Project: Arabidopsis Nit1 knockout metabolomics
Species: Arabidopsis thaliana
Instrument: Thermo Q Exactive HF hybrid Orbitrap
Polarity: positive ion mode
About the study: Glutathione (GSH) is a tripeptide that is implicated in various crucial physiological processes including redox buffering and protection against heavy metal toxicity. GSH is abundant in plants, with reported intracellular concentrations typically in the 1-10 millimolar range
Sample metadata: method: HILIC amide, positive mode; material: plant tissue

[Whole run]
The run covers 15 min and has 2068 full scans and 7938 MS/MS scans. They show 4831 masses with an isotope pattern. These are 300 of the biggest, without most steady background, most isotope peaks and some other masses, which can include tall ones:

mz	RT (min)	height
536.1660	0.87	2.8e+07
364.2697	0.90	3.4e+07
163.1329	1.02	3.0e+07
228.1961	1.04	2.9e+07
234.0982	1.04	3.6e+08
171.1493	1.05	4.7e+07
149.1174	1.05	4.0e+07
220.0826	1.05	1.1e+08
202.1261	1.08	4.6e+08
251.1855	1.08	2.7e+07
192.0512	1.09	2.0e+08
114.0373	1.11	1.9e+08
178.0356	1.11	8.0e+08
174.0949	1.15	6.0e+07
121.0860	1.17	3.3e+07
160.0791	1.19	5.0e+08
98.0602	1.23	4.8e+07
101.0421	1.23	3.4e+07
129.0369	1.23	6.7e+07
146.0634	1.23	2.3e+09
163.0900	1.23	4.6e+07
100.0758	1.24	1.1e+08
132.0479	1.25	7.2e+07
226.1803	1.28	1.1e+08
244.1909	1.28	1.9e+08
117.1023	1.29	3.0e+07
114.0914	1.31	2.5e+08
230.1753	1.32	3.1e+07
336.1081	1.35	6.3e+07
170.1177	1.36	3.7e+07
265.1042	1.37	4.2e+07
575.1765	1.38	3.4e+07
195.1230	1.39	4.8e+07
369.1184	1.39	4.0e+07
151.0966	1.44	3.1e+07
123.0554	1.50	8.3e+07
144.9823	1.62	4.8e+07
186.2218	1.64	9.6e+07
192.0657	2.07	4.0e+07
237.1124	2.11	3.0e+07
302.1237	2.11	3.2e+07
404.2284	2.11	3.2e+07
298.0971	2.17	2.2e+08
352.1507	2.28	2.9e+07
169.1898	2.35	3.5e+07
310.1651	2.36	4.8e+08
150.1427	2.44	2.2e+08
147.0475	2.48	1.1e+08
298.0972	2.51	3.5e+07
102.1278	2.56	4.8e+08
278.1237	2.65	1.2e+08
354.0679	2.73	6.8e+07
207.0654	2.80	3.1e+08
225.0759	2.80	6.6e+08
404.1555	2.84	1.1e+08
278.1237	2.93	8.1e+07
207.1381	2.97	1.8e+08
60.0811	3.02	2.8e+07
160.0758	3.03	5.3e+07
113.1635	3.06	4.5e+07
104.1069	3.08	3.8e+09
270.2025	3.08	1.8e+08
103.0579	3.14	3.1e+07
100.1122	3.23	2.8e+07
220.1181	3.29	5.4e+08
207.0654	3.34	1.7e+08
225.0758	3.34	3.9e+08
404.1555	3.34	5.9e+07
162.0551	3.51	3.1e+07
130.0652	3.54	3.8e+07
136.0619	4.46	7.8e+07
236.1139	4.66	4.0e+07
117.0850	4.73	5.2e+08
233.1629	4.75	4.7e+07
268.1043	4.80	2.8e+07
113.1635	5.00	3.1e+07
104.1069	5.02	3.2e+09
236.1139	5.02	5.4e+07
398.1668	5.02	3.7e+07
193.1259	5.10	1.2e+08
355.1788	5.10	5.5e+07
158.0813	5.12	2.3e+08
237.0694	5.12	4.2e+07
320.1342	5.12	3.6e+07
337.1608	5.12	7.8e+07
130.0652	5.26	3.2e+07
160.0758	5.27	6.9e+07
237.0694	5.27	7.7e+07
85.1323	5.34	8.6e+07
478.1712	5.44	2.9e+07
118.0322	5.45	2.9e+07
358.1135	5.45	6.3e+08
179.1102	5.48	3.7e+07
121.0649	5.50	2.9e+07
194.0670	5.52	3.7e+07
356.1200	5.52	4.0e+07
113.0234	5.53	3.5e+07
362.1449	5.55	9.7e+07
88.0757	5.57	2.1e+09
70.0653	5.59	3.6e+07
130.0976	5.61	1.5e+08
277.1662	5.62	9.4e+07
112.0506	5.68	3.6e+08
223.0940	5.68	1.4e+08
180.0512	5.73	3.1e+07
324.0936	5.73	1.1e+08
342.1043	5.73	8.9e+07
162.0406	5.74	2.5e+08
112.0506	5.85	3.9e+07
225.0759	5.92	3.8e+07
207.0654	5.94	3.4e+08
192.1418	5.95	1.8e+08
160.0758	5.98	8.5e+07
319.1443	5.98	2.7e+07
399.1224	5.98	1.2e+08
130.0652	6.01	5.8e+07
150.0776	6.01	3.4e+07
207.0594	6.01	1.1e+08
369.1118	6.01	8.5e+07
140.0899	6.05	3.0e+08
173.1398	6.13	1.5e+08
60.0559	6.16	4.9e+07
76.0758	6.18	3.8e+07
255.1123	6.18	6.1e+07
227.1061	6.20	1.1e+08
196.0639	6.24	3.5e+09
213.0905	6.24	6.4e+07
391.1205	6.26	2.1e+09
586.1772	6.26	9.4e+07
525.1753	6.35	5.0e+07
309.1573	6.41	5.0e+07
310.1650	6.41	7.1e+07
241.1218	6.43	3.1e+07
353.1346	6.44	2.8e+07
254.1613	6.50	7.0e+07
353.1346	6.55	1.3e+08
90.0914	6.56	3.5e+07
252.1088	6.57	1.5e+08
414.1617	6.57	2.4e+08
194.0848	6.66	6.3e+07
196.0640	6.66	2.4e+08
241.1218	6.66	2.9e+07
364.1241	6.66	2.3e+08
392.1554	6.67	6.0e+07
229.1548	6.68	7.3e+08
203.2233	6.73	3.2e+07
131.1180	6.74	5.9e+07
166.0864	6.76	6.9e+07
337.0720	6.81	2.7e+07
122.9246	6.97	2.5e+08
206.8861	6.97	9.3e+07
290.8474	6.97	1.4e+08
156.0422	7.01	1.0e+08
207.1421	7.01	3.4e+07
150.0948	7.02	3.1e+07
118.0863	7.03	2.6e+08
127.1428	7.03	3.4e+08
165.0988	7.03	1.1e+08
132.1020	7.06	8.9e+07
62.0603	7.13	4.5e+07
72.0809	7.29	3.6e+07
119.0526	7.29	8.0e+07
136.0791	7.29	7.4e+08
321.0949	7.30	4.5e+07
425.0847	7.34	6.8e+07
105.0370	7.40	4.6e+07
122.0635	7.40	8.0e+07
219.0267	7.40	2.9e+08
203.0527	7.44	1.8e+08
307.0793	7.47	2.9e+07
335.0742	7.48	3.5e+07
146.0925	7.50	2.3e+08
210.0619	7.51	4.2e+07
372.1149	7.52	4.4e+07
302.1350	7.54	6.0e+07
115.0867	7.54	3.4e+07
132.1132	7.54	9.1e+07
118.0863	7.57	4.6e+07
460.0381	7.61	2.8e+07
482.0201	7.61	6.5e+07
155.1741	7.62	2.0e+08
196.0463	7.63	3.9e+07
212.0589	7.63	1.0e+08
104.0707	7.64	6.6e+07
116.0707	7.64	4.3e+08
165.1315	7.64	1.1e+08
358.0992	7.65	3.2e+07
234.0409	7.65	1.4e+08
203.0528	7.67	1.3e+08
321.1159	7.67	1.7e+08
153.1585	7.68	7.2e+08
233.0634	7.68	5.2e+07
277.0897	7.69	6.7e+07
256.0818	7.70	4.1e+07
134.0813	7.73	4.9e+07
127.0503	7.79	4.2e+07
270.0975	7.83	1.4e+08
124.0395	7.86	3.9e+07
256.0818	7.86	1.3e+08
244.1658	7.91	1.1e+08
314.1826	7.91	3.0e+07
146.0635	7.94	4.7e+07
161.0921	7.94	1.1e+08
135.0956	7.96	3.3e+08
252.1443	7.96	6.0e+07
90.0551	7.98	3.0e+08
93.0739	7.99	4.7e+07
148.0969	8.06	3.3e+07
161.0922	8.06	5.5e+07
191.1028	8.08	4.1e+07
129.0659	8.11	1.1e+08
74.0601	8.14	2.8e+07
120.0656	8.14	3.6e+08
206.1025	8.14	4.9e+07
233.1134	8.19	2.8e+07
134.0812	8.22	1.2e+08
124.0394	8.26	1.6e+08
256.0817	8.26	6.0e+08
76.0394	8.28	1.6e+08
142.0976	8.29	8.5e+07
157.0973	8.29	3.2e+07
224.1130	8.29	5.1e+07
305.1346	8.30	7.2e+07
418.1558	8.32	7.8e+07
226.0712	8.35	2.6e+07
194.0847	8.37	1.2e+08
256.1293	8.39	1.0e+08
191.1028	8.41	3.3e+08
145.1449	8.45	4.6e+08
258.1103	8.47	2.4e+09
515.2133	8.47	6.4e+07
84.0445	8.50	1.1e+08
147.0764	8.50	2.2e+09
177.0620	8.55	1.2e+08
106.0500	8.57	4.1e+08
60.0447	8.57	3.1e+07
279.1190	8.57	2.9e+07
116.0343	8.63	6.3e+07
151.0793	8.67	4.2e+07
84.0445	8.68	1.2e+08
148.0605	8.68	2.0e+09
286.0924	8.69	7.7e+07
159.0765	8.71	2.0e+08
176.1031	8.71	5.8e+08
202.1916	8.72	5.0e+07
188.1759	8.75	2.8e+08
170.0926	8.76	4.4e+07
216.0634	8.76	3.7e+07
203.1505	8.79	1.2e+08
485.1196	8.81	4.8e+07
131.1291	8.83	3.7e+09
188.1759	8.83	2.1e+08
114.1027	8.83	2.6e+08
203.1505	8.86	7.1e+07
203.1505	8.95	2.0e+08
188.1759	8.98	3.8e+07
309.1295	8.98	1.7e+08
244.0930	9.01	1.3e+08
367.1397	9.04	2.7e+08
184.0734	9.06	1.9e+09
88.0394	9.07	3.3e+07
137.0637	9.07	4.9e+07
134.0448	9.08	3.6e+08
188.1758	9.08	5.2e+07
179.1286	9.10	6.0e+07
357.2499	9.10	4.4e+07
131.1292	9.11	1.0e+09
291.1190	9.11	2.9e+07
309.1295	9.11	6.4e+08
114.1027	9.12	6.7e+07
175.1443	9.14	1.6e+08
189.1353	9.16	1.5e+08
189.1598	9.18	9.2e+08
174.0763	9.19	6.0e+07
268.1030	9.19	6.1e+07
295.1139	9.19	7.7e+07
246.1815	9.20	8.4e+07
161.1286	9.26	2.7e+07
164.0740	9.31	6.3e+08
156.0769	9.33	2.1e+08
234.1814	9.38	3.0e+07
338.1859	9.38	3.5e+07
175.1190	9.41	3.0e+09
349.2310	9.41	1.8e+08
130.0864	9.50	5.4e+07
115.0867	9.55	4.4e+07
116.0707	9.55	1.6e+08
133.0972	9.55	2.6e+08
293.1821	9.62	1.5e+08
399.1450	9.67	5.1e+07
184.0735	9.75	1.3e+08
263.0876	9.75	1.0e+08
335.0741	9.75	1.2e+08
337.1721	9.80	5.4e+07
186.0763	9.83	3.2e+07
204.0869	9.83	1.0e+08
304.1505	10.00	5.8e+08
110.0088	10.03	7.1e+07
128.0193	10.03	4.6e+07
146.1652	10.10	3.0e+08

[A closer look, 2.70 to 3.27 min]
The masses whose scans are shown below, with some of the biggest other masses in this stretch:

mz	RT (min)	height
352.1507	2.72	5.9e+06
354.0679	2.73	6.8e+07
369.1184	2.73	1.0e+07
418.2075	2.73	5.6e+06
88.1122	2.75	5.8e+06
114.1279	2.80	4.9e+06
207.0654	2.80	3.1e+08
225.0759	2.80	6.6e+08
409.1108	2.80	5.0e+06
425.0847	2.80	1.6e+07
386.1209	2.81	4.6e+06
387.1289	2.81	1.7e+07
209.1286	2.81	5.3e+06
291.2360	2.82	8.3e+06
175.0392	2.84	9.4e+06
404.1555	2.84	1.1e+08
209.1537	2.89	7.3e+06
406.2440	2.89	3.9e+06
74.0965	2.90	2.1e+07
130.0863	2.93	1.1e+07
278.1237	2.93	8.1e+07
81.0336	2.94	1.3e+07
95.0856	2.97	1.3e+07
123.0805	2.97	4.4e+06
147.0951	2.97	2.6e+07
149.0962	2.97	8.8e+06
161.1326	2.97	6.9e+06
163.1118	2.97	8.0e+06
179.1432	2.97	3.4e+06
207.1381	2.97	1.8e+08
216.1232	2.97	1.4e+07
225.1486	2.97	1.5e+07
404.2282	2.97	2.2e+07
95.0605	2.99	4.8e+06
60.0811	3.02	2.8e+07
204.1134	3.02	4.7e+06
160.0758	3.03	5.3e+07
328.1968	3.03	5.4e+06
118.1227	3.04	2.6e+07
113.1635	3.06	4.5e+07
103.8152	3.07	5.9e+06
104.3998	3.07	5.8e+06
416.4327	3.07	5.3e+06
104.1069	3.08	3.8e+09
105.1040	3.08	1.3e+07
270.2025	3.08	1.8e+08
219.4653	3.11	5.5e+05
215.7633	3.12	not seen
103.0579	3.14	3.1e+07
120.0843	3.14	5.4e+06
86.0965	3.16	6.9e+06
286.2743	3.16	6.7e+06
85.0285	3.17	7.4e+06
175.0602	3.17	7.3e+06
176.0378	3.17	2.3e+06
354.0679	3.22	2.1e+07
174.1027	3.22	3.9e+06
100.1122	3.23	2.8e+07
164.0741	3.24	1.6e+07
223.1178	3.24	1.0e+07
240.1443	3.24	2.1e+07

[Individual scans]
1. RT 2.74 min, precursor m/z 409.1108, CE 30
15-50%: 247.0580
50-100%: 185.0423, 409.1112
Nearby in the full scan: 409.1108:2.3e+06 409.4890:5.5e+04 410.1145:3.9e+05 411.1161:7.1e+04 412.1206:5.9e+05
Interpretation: Tentatively Sinapoylhexoside, COc1cc(C=CC(=O)OC2OC(CO)C(O)C(O)C2O)cc(OC)c1O or a related isomer (C17H22O10, [M+Na]+).
Chance of each structure for C17H22O10 [M+Na]+:
  Sinapoylhexoside, COc1cc(C=CC(=O)OC2OC(CO)C(O)C(O)C2O)cc(OC)c1O, p=0.13
  Sinapic acid O-glucoside, COc1cc(C=CC(=O)O)cc(OC)c1OC1OC(CO)C(O)C(O)C1O, p=0.07
  other, p=0.80
Fragment ions:
  409.1112 C17H22NaO10+ (precursor)
  247.0580 C11H12NaO5+ loss of C6H10O5
  185.0423 C6H10NaO5+

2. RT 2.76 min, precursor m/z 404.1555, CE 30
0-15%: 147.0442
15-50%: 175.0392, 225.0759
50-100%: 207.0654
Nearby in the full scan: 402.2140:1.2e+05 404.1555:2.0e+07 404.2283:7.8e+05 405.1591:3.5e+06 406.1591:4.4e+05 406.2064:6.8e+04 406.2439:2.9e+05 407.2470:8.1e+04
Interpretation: Tentatively Sinapic acid O-glucoside, COc1cc(C=CC(=O)O)cc(OC)c1OC1OC(CO)C(O)C(O)C1O or a related isomer (C17H22O10, [M+NH4]+).
Chance of each structure for C17H22O10 [M+NH4]+:
  Sinapic acid O-glucoside, COc1cc(C=CC(=O)O)cc(OC)c1OC1OC(CO)C(O)C(O)C1O, p=0.38
  Sinapoylhexoside, COc1cc(C=CC(=O)OC2OC(CO)C(O)C(O)C2O)cc(OC)c1O, p=0.38
  other, p=0.24
Fragment ions:
  225.0759 C11H13O5+ loss of C6H13NO5
  207.0654 C11H11O4+ loss of C6H15NO6
  175.0392 C10H7O3+

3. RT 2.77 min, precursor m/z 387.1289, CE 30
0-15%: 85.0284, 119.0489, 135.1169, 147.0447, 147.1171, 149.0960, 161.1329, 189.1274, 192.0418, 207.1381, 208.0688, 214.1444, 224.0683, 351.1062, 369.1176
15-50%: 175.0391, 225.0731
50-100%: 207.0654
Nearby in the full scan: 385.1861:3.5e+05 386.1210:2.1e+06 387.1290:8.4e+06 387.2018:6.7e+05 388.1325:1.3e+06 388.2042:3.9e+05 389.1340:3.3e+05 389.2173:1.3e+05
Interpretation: Elutes with scan 1, and the two masses fit one molecule, C17H22O10, as [M+Na]+ there and [M+H]+ here. Tentatively Sinapoylhexoside, COc1cc(C=CC(=O)OC2OC(CO)C(O)C(O)C2O)cc(OC)c1O or a related isomer (C17H22O10, [M+H]+).
Chance of each structure for C17H22O10 [M+H]+:
  Sinapoylhexoside, COc1cc(C=CC(=O)OC2OC(CO)C(O)C(O)C2O)cc(OC)c1O, p=0.25
  Sinapic acid O-glucoside, COc1cc(C=CC(=O)O)cc(OC)c1OC1OC(CO)C(O)C(O)C1O, p=0.05
  other, p=0.70
Fragment ions:
  224.0683 C11H12O5+•
  207.1381 C13H19O2+ loss of C4H4O8
  207.0654 C11H11O4+ loss of C6H12O6
  189.1274 C13H17O+ loss of C4H6O9
  175.0391 C10H7O3+
  161.1329 C12H17+
  147.0447 C9H7O2+

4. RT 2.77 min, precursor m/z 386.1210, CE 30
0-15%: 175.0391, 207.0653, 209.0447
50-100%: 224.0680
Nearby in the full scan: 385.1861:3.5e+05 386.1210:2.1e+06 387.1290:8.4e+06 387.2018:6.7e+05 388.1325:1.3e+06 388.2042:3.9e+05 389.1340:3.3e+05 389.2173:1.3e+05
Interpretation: Losses from the precursor: C6H10O5 to 224.0680. Candidate ion formulas, none certain: C13H25NO10P+, score 0.40; C18H21NNaO7+, score 0.11.

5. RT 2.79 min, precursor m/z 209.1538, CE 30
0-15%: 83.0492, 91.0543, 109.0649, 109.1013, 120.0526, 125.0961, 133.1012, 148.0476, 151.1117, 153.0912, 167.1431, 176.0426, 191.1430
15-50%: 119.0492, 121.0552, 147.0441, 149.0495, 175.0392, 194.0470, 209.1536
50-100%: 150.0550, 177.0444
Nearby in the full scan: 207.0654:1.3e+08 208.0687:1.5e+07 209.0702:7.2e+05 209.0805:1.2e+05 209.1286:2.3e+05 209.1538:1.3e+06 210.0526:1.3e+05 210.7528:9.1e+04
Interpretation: Tentative composition C13H21O2+. Much of the strong signal is not assigned to this ion.

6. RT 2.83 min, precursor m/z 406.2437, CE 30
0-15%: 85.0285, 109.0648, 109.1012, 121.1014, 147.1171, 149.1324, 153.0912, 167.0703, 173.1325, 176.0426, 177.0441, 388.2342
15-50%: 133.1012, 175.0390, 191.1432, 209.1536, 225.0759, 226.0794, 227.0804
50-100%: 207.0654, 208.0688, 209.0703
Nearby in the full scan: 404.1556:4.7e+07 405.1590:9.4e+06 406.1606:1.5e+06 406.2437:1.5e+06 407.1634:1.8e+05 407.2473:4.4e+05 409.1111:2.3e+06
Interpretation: C19H36NO8+; most likely C19H32O8 as [M+NH4]+. No structure assigned.

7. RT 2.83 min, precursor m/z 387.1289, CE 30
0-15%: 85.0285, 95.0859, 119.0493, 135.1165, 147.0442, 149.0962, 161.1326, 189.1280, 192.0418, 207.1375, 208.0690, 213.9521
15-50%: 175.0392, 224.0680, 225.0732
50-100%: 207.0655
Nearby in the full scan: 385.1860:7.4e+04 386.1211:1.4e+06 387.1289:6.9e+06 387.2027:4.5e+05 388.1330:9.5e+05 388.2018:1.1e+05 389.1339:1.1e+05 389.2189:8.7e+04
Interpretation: Appears at about the same time as scan 1, and together they fit one molecule, C17H22O10, as [M+Na]+ there and [M+H]+ here. Tentatively Sinapoylhexoside, COc1cc(C=CC(=O)OC2OC(CO)C(O)C(O)C2O)cc(OC)c1O or a related isomer (C17H22O10, [M+H]+).
Chance of each structure for C17H22O10 [M+H]+:
  Sinapoylhexoside, COc1cc(C=CC(=O)OC2OC(CO)C(O)C(O)C2O)cc(OC)c1O, p=0.25
  Sinapic acid O-glucoside, COc1cc(C=CC(=O)O)cc(OC)c1OC1OC(CO)C(O)C(O)C1O, p=0.05
  other, p=0.70
Fragment ions:
  224.0680 C11H12O5+•
  207.0655 C11H11O4+ loss of C6H12O6
  189.1280 C13H17O+ loss of C4H6O9
  175.0392 C10H7O3+
  161.1326 C12H17+
  147.0442 C9H7O2+
  119.0493 C8H7O+

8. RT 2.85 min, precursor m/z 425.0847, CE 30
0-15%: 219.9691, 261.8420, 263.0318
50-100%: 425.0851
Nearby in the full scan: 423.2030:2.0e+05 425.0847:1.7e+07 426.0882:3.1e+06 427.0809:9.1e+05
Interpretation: Elutes with scan 1, and the two masses fit one molecule, C17H22O10, as [M+Na]+ there and [M+K]+ here. So this ion is probably C17H22KO10+.

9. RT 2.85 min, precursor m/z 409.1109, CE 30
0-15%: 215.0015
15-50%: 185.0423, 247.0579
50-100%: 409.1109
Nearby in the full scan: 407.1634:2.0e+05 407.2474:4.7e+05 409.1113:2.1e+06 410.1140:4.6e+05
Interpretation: Tentatively Sinapic acid O-glucoside, COc1cc(C=CC(=O)O)cc(OC)c1OC1OC(CO)C(O)C(O)C1O or a related isomer (C17H22O10, [M+Na]+).
Fragment ions:
  409.1109 C17H22NaO10+ (precursor)
  247.0579 C11H12NaO5+ loss of C6H10O5
  185.0423 C6H10NaO5+

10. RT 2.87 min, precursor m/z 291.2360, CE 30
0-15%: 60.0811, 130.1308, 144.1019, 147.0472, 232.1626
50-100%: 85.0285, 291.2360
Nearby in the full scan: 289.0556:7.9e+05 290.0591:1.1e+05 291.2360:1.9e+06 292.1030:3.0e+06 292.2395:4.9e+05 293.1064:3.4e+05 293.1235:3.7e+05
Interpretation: Losses from the precursor: C3H9N to 232.1626. Fragments with one fitting formula: 85.0285 C4H5O2+, 60.0811 C3H10N+. Possible markers: 85.0285 (the acylcarnitine marker).

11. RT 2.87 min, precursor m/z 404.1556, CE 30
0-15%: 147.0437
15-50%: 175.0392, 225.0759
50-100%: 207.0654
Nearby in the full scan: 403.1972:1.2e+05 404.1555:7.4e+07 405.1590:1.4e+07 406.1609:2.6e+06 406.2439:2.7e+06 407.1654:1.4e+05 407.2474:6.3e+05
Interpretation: Tentatively Sinapic acid O-glucoside, COc1cc(C=CC(=O)O)cc(OC)c1OC1OC(CO)C(O)C(O)C1O or a related isomer (C17H22O10, [M+NH4]+).
Chance of each structure for C17H22O10 [M+NH4]+:
  Sinapic acid O-glucoside, COc1cc(C=CC(=O)O)cc(OC)c1OC1OC(CO)C(O)C(O)C1O, p=0.38
  Sinapoylhexoside, COc1cc(C=CC(=O)OC2OC(CO)C(O)C(O)C2O)cc(OC)c1O, p=0.38
  other, p=0.24
Fragment ions:
  225.0759 C11H13O5+ loss of C6H13NO5
  207.0654 C11H11O4+ loss of C6H15NO6
  175.0392 C10H7O3+

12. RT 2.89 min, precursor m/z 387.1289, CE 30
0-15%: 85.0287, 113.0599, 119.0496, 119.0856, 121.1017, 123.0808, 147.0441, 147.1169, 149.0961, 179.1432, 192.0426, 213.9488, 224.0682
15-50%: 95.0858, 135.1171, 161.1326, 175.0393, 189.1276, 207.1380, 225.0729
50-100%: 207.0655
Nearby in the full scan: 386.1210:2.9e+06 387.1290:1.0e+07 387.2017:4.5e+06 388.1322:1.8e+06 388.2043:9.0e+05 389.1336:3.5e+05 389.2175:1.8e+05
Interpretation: Appears at about the same time as scan 1, and together they fit one molecule, C17H22O10, as [M+Na]+ there and [M+H]+ here. Tentatively Sinapoylhexoside, COc1cc(C=CC(=O)OC2OC(CO)C(O)C(O)C2O)cc(OC)c1O or a related isomer (C17H22O10, [M+H]+).
Chance of each structure for C17H22O10 [M+H]+:
  Sinapoylhexoside, COc1cc(C=CC(=O)OC2OC(CO)C(O)C(O)C2O)cc(OC)c1O, p=0.25
  Sinapic acid O-glucoside, COc1cc(C=CC(=O)O)cc(OC)c1OC1OC(CO)C(O)C(O)C1O, p=0.05
  other, p=0.70
Fragment ions:
  224.0682 C11H12O5+•
  207.1380 C13H19O2+ loss of C4H4O8
  207.0655 C11H11O4+ loss of C6H12O6
  189.1276 C13H17O+ loss of C4H6O9
  175.0393 C10H7O3+
  161.1326 C12H17+
  149.0961 C10H13O+
  147.1169 C11H15+
  147.0441 C9H7O2+
  135.1171 C10H15+
  123.0808 C8H11O+
  119.0496 C8H7O+
  95.0858 C7H11+
  85.0287 C4H5O2+

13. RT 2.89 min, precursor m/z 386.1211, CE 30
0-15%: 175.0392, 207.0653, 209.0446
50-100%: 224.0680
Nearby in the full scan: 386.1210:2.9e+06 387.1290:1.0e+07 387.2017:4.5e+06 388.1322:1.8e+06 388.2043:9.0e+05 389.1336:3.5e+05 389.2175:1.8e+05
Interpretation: Losses from the precursor: C6H10O5 to 224.0680. Candidate ion formulas, none certain: C18H21NNaO7+, score 0.42; C18H19F3NO5+, score 0.17.

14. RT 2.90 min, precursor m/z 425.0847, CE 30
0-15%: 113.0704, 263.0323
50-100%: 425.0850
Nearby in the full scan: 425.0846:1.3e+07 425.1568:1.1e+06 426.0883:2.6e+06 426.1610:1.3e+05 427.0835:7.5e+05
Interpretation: Comes out with scan 1, and the two masses fit one molecule, C17H22O10, as [M+Na]+ there and [M+K]+ here. Going by this scan only: Composition C20H18NaO9+; not identified further. A better scan would help confirm this.
Chance of each structure for C20H18O9 [M+Na]+:
  Alizarin-2-glucopyranoside, O=C1c2ccccc2C(=O)c2c1ccc(OC1OC(CO)C(O)C(O)C1O)c2O, p=0.20
  O=C1c2cccc(O)c2C(=O)c2c(OCC3OC(O)C(O)C(O)C3O)cccc21, p=0.06
  O=C1c2cccc(O)c2C(=O)c2c(OC3OC(CO)C(O)C(O)C3O)cccc21, p=0.05
  other, p=0.69
Fragment ions:
  425.0850 C20H18NaO9+ (precursor)
  263.0323 C14H8NaO4+ loss of C6H10O5

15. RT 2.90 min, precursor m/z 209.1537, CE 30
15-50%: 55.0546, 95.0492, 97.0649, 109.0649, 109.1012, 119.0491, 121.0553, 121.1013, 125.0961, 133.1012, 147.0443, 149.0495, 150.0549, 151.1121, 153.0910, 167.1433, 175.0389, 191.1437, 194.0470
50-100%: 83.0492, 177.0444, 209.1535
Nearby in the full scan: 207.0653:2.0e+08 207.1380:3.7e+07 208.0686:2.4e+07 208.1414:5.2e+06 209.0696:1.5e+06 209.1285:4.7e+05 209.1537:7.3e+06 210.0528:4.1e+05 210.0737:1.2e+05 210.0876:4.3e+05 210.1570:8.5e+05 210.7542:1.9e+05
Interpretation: C13H21O2+; most likely C13H20O2 as [M+H]+. No structure assigned.
Chance of each structure for C13H20O2 [M+H]+:
  3,5,5-trimethyl-4-(3-oxobutyl)cyclohex-2-en-1-one, CC(=O)CCC1C(C)=CC(=O)CC1(C)C, p=0.08
  CC(=O)C=CC12OC1(C)CCCC2(C)C, p=0.03
  other, p=0.89
Fragment ions:
  209.1535 C13H21O2+ (precursor)
  191.1437 C13H19O+ loss of H2O
  167.1433 C11H19O+ loss of C2H2O
  153.0910 C9H13O2+ loss of C4H8
  151.1121 C10H15O+ loss of C3H6O
  133.1012 C10H13+ loss of C3H8O2
  125.0961 C8H13O+ loss of C5H8O
  121.1013 C9H13+ loss of C4H8O2
  109.1012 C8H13+ loss of C5H8O2
  109.0649 C7H9O+ loss of C6H12O
  97.0649 C6H9O+ loss of C7H12O
  95.0492 C6H7O+ loss of C7H14O
  83.0492 C5H7O+ loss of C8H14O
  55.0546 C4H7+ loss of C9H14O2

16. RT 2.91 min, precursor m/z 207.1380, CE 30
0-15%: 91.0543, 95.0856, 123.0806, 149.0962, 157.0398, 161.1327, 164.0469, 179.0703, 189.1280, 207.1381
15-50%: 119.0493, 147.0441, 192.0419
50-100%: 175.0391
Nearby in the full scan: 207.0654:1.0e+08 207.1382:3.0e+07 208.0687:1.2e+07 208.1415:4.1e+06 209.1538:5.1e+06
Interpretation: Tentative composition C13H19O2+. Much of the strong signal is not assigned to this ion. The spectrum may be mixed.

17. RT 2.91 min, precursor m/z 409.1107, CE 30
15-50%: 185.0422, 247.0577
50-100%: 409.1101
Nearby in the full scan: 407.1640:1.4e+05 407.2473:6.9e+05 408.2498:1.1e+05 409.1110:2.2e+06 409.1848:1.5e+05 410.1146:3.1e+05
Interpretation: Tentatively Sinapoylhexoside, COc1cc(C=CC(=O)OC2OC(CO)C(O)C(O)C2O)cc(OC)c1O or a related isomer (C17H22O10, [M+Na]+).
Chance of each structure for C17H22O10 [M+Na]+:
  Sinapoylhexoside, COc1cc(C=CC(=O)OC2OC(CO)C(O)C(O)C2O)cc(OC)c1O, p=0.13
  Sinapic acid O-glucoside, COc1cc(C=CC(=O)O)cc(OC)c1OC1OC(CO)C(O)C(O)C1O, p=0.07
  other, p=0.80
Fragment ions:
  409.1101 C17H22NaO10+ (precursor)
  247.0577 C11H12NaO5+ loss of C6H10O5
  185.0422 C6H10NaO5+

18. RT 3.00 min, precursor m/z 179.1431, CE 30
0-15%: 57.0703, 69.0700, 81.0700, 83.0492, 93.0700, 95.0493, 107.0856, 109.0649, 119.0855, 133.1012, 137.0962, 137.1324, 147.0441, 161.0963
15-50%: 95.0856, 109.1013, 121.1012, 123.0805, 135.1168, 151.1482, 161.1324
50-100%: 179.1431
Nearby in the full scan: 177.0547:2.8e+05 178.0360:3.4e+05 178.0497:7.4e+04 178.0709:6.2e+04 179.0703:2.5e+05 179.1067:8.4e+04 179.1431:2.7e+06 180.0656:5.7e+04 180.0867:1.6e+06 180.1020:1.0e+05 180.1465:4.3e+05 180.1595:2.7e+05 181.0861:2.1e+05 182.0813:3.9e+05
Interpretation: Composition C12H19O+; not identified further.
Fragment ions:
  179.1431 C12H19O+ (precursor)
  161.1324 C12H17+ loss of H2O
  151.1482 C11H19+ loss of CO
  137.1324 C10H17+ loss of C2H2O
  137.0962 C9H13O+ loss of C3H6
  135.1168 C10H15+ loss of C2H4O
  133.1012 C10H13+ loss of C2H6O
  123.0805 C8H11O+ loss of C4H8
  121.1012 C9H13+ loss of C3H6O
  119.0855 C9H11+ loss of C3H8O
  109.1013 C8H13+ loss of C4H6O
  109.0649 C7H9O+ loss of C5H10
  107.0856 C8H11+ loss of C4H8O
  95.0856 C7H11+ loss of C5H8O
  95.0493 C6H7O+ loss of C6H12
  93.0700 C7H9+ loss of C5H10O
  83.0492 C5H7O+ loss of C7H12
  81.0700 C6H9+ loss of C6H10O
  69.0700 C5H9+ loss of C7H10O
  57.0703 C4H9+ loss of C8H10O

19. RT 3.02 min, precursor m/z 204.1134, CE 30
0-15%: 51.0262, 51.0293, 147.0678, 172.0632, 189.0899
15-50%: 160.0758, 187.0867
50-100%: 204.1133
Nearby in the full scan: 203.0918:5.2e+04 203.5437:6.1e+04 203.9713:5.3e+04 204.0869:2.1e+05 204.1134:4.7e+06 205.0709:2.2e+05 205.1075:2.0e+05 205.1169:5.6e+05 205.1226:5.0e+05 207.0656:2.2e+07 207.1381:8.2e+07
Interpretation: C11H14N3O+; most likely C11H13N3O as [M+H]+. No structure assigned.
Chance of each structure for C11H13N3O [M+H]+:
  COc1ccc2[nH]cc(CC(=N)N)c2c1 (in silico), p=0.20
  other, p=0.80
Fragment ions:
  204.1133 C11H14N3O+ (precursor)
  189.0899 C10H11N3O+•
  187.0867 C11H11N2O+ loss of NH3
  160.0758 C10H10NO+ loss of CH4N2

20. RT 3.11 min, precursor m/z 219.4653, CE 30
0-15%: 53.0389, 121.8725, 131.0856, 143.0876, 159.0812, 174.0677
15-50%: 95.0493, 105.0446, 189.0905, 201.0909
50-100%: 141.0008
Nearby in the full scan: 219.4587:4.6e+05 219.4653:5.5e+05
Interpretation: Unassigned.

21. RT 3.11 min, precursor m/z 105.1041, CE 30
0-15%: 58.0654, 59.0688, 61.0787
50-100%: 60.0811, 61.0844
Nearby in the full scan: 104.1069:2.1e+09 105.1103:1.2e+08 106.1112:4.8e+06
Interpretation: Fragments with one fitting formula: 60.0811 C3H10N+, 58.0654 C3H8N+. The spectrum may be mixed.

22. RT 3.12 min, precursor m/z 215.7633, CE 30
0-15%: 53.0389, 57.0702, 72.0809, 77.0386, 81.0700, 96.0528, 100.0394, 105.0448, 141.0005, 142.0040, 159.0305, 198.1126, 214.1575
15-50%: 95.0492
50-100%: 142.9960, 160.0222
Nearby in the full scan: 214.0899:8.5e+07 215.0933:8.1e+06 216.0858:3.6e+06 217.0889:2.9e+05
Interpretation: No confident match or formula.

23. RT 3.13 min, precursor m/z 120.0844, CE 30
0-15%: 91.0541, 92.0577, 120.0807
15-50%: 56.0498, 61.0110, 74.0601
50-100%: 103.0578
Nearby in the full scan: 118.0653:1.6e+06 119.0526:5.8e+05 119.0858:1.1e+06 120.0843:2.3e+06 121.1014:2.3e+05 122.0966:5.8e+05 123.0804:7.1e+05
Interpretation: C5H14NS+; most likely C5H13NS as [M+H]+. No structure assigned.
Fragment ions:
  103.0578 C5H11S+ loss of NH3
  61.0110 C2H5S+ loss of C3H9N
  56.0498 C3H6N+

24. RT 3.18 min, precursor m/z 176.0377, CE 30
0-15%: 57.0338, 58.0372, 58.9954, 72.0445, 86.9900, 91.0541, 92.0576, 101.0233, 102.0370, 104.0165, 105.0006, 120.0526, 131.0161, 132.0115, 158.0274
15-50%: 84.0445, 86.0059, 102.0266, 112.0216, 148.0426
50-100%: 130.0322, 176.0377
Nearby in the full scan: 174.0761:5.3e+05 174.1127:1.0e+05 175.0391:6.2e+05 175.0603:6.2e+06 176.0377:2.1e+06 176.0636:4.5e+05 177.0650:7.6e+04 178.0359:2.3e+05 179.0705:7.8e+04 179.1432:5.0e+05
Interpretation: Composition C6H10NO3S+; not identified further. Likely class: Carboxylic acids and derivatives.
Chance of each structure:
  2-acetyl-1,3-thiazolidine-4-carboxylic acid, CC(=O)C1NC(C(=O)O)CS1 as [M+H]+, p=0.35
  2-(1,2-dihydroxyethyl)-1,3-thiazolidine-4-carboxylic acid, O=C(O)C1CSC(C(O)CO)N1 as [M+H-H2O]+, p=0.04
  O=CCC1NC(C(=O)O)CS1 as [M+H]+ (in silico), p=0.03
  other, p=0.58
Fragment ions:
  176.0377 C6H10NO3S+ (precursor)
  158.0274 C6H8NO2S+ loss of H2O
  148.0426 C5H10NO2S+ loss of CO
  132.0115 C4H6NO2S+ loss of C2H4O
  131.0161 C5H7O2S+ loss of CH3NO
  130.0322 C5H8NOS+ loss of CH2O2
  112.0216 C5H6NS+ loss of CH2O2 + H2O
  105.0006 C3H5O2S+ loss of C3H5NO
  104.0165 C3H6NOS+ loss of C3H4O2
  102.0370 C4H8NS+ loss of C2H2O3
  101.0233 C4H5O3+ loss of C2H5NS
  86.9900 C3H3OS+ loss of C3H7NO2
  86.0059 C3H4NS+ loss of C3H6O3
  84.0445 C4H6NO+ loss of C2H4O2S
  72.0445 C3H6NO+ loss of C3H4O2S
  58.9954 C2H3S+ loss of C4H7NO3
  57.0338 C3H5O+ loss of C3H5NO2S

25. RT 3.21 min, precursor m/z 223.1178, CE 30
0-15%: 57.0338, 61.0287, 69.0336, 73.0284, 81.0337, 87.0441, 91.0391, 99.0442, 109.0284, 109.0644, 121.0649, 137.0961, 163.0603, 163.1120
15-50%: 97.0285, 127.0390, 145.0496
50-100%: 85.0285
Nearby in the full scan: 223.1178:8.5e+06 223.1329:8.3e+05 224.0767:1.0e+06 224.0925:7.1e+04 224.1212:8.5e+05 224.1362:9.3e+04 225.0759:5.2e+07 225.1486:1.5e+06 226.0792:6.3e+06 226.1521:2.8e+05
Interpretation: C9H19O6+; most likely C9H18O6 as [M+H]+. No structure assigned. Likely class: Organooxygen compounds.
Chance of each structure for C9H18O6 [M+H]+:
  2-(hydroxymethyl)-6-propan-2-yloxyoxane-3,4,5-triol, CC(C)OC1OC(CO)C(O)C(O)C1O, p=0.14
  2-(hydroxymethyl)-6-propoxyoxane-3,4,5-triol, CCCOC1OC(CO)C(O)C(O)C1O, p=0.06
  other, p=0.80
Fragment ions:
  163.0603 C6H11O5+ loss of C3H8O
  145.0496 C6H9O4+
  127.0390 C6H7O3+
  109.0284 C6H5O2+
  99.0442 C5H7O2+
  97.0285 C5H5O2+
  91.0391 C3H7O3+ loss of C6H12O3
  87.0441 C4H7O2+ loss of C5H12O4
  85.0285 C4H5O2+
  69.0336 C4H5O+
  61.0287 C2H5O2+ loss of C7H14O4

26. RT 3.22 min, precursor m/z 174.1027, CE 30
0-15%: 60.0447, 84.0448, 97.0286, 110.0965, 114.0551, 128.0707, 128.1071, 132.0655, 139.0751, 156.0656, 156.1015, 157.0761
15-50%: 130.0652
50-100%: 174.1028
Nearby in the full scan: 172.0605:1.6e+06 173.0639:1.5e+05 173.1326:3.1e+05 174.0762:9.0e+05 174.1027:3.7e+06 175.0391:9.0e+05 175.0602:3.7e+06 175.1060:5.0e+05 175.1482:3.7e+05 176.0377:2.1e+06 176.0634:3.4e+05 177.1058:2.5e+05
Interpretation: C10H12N3+; most likely C10H11N3 as [M+H]+. No structure assigned.
Chance of each structure for C10H11N3 [M+H]+:
  2-(1H-indol-3-yl)ethanimidamide, N=C(N)Cc1c[nH]c2ccccc12, p=0.44
  other, p=0.56
Fragment ions:
  174.1028 C10H12N3+ (precursor)
  157.0761 C10H9N2+ loss of NH3
  130.0652 C9H8N+ loss of CH4N2

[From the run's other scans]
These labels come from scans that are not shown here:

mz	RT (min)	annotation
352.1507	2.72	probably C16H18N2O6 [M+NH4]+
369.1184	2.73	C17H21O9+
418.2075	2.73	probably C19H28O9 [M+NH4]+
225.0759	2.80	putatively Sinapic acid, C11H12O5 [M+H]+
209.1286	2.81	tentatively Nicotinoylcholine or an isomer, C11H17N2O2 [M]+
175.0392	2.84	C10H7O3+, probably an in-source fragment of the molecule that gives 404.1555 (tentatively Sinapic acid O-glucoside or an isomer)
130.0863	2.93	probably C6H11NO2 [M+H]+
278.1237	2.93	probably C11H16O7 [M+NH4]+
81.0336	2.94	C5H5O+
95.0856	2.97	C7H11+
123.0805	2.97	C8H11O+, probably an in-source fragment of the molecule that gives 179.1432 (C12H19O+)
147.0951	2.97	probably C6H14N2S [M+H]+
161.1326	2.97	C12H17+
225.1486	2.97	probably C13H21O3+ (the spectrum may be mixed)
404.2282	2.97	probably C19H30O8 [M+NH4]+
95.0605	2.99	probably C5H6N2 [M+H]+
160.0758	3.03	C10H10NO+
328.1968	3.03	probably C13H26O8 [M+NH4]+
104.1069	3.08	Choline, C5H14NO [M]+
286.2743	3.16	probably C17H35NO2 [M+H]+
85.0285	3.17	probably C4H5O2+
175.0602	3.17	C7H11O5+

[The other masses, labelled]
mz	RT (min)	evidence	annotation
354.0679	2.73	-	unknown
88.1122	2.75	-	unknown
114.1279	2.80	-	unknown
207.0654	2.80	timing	probably [M+H-H2O]+ of the molecule that gives 225.0759 (putatively Sinapic acid)
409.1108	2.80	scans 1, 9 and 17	tentatively Sinapoylhexoside or an isomer, C17H22O10 [M+Na]+
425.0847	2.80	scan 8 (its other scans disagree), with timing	probably [M+K]+ of the molecule that gives 409.1108 (tentatively Sinapoylhexoside or an isomer)
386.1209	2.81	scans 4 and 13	unknown
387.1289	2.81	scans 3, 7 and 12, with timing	tentatively Sinapoylhexoside or an isomer, C17H22O10 [M+H]+, though it may just be [M+H]+ of the molecule that gives 404.1555 (tentatively Sinapic acid O-glucoside or an isomer)
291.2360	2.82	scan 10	unknown
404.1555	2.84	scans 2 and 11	tentatively Sinapic acid O-glucoside or an isomer, C17H22O10 [M+NH4]+
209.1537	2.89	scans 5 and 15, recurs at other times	probably C13H20O2 [M+H]+ (perhaps background, or a peak's tail)
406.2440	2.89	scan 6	probably C19H32O8 [M+NH4]+
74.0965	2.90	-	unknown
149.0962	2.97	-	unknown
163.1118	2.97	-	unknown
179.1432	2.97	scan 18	C12H19O+
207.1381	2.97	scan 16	tentatively C13H19O2+ (the spectrum may be mixed)
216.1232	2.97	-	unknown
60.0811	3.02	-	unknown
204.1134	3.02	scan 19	probably C11H13N3O [M+H]+
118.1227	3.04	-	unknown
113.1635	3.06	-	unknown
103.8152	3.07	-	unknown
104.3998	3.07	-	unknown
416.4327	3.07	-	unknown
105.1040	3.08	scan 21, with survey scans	probably an isotope peak of 104.1069
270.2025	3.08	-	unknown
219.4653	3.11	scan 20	unknown
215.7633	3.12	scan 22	unknown
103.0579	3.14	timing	probably [M+H-NH3]+ of the molecule that gives 120.0843 (C5H13NS)
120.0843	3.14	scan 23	probably C5H13NS [M+H]+
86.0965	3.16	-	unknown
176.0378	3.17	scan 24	C6H10NO3S+
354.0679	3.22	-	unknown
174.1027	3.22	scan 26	probably C10H11N3 [M+H]+
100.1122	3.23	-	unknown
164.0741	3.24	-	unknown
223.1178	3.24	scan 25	probably C9H18O6 [M+H]+
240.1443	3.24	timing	probably [M+NH4]+ of the molecule that gives 223.1178 (C9H18O6)

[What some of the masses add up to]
- At 2.80 min, 2 masses probably come from one molecule, putatively Sinapic acid (C11H12O5): 225.0759 [M+H]+ and 207.0654 [M+H-H2O]+.
- At 2.80 min, 2 masses probably come from one molecule, tentatively Sinapoylhexoside or an isomer (C17H22O10): 409.1108 [M+Na]+ and 425.0847 [M+K]+.
- At 2.84 min, 2 masses probably come from one molecule, tentatively Sinapic acid O-glucoside or an isomer (C17H22O10): 404.1555 [M+NH4]+ and 175.0392 fragment.
- At 3.14 min, 2 masses probably come from one molecule, C5H13NS: 120.0843 [M+H]+ and 103.0579 [M+H-NH3]+.
- At 3.24 min, 2 masses probably come from one molecule, C9H18O6: 223.1178 [M+H]+ and 240.1443 [M+NH4]+.